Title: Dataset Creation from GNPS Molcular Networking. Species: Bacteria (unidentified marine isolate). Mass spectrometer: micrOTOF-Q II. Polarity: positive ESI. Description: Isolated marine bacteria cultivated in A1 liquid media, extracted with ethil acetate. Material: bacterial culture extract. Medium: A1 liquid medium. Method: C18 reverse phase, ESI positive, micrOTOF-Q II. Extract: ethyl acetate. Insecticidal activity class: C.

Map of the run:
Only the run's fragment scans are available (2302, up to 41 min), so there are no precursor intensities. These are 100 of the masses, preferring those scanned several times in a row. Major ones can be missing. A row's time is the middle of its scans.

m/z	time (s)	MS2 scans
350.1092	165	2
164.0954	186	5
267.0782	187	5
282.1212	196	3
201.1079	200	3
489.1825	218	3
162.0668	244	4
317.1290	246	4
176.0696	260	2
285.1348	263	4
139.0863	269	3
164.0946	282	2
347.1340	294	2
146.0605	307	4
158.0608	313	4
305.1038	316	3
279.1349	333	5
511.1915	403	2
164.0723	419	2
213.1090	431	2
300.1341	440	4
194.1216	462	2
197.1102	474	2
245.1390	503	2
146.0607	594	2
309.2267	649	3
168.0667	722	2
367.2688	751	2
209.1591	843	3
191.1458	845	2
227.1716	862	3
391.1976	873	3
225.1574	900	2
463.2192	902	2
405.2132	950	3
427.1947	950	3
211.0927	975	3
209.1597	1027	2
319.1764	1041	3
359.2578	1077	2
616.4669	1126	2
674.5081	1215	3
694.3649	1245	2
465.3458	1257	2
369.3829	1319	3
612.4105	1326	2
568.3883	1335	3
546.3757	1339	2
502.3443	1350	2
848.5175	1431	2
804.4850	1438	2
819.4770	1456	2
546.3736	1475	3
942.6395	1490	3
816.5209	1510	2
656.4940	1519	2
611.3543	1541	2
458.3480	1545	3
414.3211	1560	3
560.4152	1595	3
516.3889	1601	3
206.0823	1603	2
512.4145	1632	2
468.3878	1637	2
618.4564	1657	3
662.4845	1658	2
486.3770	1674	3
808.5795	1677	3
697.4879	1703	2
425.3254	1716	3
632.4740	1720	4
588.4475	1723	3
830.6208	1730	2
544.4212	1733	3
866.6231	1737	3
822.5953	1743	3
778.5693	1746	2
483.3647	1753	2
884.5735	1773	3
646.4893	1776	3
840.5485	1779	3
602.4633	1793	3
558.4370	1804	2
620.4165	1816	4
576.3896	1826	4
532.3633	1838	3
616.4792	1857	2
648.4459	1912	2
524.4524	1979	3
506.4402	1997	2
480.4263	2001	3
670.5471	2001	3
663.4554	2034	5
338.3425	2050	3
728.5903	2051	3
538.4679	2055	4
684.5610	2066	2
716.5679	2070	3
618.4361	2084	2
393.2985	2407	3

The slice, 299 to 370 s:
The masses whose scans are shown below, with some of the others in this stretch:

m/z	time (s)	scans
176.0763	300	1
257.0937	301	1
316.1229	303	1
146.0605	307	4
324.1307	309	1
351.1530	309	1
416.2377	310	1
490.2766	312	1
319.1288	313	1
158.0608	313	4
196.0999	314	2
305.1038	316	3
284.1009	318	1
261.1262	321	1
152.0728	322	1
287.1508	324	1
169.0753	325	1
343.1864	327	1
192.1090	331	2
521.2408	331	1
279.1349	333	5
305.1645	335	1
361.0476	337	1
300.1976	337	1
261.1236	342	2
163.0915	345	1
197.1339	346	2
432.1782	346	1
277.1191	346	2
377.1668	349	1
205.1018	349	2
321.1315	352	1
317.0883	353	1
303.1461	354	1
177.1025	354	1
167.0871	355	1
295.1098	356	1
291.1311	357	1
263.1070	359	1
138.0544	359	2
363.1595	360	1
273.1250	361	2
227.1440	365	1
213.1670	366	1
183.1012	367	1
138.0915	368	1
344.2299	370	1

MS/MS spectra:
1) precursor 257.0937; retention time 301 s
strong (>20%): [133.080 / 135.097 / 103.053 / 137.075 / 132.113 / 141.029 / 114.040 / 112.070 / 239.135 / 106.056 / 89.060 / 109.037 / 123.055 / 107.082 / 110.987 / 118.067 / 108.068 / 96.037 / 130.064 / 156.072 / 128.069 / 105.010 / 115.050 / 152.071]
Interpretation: Low-mass fragments fit 132.113 C5H14N3O+, 89.060 C4H9O2+.

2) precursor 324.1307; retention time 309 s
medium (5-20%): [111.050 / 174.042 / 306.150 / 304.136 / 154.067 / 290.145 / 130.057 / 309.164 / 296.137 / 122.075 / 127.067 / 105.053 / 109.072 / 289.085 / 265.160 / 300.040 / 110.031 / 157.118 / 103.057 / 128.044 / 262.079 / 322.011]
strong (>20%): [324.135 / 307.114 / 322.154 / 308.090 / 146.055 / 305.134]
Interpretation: Losses from the precursor: CO to 296.137. Low-mass fragments fit 105.053 C4H9O3+.

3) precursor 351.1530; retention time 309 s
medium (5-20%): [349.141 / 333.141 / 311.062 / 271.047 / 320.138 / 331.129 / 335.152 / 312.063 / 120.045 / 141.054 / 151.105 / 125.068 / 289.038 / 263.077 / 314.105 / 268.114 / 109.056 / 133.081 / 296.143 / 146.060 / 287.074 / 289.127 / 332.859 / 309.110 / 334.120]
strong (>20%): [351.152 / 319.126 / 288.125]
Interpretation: Losses from the precursor: H2O to 333.141, CH4O to 319.126. Low-mass fragments fit 151.105 C5H15N2O3+. Candidate ion formulas, none certain: C17H23N2O6+ 0.23.

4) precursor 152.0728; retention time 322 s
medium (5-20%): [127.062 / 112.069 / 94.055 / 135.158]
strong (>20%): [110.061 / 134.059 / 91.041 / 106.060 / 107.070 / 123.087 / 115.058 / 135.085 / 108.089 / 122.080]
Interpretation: Losses from the precursor: C2H2O to 110.061. Low-mass fragments fit 110.061 C6H8NO+.

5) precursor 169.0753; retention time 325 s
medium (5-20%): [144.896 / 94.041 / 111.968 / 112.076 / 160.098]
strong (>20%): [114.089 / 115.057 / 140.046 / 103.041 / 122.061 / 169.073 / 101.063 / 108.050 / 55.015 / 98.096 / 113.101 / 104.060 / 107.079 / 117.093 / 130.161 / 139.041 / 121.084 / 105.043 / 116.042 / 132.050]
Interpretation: Tentative composition C9H10N2Na+. This ion alone may not settle the call. Some main peaks are unassigned, so the spectrum may be mixed.

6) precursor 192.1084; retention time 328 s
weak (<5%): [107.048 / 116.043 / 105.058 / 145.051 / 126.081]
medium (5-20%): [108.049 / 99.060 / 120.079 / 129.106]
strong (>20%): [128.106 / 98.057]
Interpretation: No confident match or formula.

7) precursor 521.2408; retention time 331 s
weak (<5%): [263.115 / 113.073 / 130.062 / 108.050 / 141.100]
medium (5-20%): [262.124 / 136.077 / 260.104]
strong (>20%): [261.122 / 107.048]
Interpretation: Ion formula C28H33N4O6+; adduct and structure open. Likely class: Carboxylic acids and derivatives.
Assigned peaks:
  261.122 C14H17N2O3+
  136.077 C8H10NO+
  107.048 C7H7O+

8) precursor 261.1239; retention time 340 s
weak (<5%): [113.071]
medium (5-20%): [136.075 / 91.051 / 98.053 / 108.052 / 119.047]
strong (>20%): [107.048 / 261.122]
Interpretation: Tentative: cyclo(tyrosyl-prolyl) (C14H16N2O3, [M+H]+), O=C1C(Cc2ccc(O)cc2)N=C(O)C2CCCN12, or a close isomer. Class: Organic acids and derivatives > Carboxylic acids and derivatives.
Assigned peaks:
  261.122 precursor
  136.075 C8H10NO+
  119.047 C8H7O+
  113.071 C5H9N2O+
  107.048 C7H7O+
  91.051 C2H7N2O2+

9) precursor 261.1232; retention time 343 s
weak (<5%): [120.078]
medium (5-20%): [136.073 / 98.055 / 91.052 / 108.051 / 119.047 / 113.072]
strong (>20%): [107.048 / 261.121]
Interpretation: Formula C14H16N2O3, ion [M+H]+. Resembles cyclo(tyrosyl-prolyl) (O=C1C(Cc2ccc(O)cc2)N=C(O)C2CCCN12) but not peak for peak; possibly an isomer. Class: Organic acids and derivatives / Carboxylic acids and derivatives.
Assigned peaks:
  261.121 precursor
  136.073 C8H10NO+
  119.047 C8H7O+
  113.072 C5H9N2O+
  107.048 C7H7O+
  91.052 C7H7+

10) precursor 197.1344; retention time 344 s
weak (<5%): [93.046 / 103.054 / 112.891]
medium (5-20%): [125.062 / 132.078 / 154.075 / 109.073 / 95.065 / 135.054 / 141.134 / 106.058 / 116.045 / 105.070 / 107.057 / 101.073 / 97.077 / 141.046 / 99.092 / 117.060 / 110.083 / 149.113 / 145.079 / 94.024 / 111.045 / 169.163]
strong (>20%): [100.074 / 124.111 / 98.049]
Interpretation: Low-mass fragments fit 105.070 C8H9+.

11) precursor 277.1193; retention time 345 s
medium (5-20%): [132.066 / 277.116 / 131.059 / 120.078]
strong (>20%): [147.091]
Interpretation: Tentative composition C14H17N2O4+.
Assigned peaks:
  277.116 precursor
  147.091 C9H11N2+
  132.066 C5H10NO3+
  131.059 C8H7N2+

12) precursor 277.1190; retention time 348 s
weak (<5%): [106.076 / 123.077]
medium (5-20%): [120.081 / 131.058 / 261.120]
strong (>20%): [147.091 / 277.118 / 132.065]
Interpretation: Tentative composition C14H17N2O4+.
Assigned peaks:
  277.118 precursor
  147.091 C9H11N2+
  132.065 C5H10NO3+
  120.081 C8H10N+

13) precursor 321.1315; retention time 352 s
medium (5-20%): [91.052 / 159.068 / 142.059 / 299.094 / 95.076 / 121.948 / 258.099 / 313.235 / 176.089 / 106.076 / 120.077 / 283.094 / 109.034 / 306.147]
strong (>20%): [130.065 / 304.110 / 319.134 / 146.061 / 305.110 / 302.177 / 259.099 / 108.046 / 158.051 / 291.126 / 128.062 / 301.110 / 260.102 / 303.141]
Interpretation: Low-mass fragments fit 142.059 C5H8N3O2+.

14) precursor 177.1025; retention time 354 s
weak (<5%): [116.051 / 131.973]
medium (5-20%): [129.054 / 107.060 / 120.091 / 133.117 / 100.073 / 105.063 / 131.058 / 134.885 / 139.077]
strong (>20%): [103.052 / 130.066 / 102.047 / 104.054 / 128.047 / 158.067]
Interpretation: Ion C10H13N2O+, likely [M+H]+ of C10H12N2O; structure open.
Structure candidates for C10H12N2O [M+H]+, most likely first:
  1-amino-2-(1h-indol-3-yl)ethanol, NC(O)Cc1c[nH]c2ccccc12 (0.12)
  something else (0.88)
Assigned peaks:
  131.058 C8H7N2+ (C2H6O lost)
  130.066 C9H8N+ (CH5NO lost)
  128.047 C9H6N+
  107.060 C6H7N2+ (C4H6O lost)
  103.052 C8H7+ (C2H6N2O lost)

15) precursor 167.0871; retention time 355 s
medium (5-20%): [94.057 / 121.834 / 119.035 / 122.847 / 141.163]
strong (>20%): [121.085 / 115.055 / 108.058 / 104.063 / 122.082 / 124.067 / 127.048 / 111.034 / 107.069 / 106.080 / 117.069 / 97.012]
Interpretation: No annotation.

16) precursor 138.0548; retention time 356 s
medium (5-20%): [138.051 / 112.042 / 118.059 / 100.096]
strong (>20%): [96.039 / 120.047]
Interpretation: Tentative composition C7H8NO2+. Some main peaks are unassigned, so the spectrum may be mixed.

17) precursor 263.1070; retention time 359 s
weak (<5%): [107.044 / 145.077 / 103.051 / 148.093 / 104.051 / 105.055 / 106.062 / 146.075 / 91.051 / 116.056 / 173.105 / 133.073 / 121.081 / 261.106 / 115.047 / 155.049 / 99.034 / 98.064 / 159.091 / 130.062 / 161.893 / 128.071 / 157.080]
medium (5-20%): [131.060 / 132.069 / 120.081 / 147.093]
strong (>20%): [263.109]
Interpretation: Candidate ion formulas, none certain: C10H19N2O4S+ 0.14.

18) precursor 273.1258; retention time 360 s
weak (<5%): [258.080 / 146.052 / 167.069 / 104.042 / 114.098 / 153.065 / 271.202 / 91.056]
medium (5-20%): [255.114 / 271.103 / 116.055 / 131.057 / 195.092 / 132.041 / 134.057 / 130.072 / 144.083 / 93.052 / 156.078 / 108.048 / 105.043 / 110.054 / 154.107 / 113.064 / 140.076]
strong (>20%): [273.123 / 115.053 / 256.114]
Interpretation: Tentative composition C15H17N2O3+. This scan alone may not settle the call.
Assigned peaks:
  273.123 precursor
  255.114 C15H15N2O2+ (H2O lost)
  195.092 C13H11N2+ (C2H6O3 lost)
  167.069 C9H11O3+
  153.065 C7H9N2O2+
  115.053 C9H7+
  105.043 C6H5N2+

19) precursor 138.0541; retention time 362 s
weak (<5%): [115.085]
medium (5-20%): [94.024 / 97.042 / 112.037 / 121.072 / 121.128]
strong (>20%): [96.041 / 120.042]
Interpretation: Ion formula C7H8NO2+; adduct and structure open. This scan alone may not settle the call. Some main peaks are unassigned, so the spectrum may be mixed.

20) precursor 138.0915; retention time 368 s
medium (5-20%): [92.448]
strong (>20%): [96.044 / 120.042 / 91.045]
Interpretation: Ion C8H12NO+, likely [M+H]+ of C8H11NO; structure open. Some main peaks are unassigned, so the spectrum may be mixed.

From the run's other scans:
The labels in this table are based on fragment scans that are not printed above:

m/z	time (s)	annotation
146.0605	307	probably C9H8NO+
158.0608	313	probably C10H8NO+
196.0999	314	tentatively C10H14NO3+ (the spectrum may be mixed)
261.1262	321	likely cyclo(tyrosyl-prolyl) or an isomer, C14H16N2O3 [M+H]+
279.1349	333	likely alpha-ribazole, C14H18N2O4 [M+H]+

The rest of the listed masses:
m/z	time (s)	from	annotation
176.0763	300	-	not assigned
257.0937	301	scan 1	not assigned
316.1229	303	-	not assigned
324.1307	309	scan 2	not assigned
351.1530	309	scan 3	not assigned
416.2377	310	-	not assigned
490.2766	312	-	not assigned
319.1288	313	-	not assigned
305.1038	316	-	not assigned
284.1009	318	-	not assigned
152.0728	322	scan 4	not assigned
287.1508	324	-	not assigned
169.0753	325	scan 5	tentatively C9H10N2Na+ (the spectrum may be mixed)
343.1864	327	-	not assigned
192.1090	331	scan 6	not assigned
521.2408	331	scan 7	C28H33N4O6+
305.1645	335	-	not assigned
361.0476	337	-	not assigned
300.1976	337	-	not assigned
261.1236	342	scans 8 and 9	tentatively cyclo(tyrosyl-prolyl) or an isomer, C14H16N2O3 [M+H]+
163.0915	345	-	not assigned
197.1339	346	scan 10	not assigned
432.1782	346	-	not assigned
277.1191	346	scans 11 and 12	tentatively C14H17N2O4+
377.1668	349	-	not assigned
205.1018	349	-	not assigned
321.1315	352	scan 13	not assigned
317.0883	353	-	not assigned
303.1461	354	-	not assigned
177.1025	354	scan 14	probably C10H12N2O [M+H]+
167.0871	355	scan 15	not assigned
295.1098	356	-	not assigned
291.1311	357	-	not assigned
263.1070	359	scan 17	not assigned
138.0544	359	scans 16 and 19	tentatively C7H8NO2+ (the spectrum may be mixed)
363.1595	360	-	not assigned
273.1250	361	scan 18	tentatively C15H17N2O3+
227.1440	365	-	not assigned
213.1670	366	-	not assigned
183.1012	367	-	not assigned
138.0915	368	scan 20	probably C8H11NO [M+H]+ (the spectrum may be mixed)
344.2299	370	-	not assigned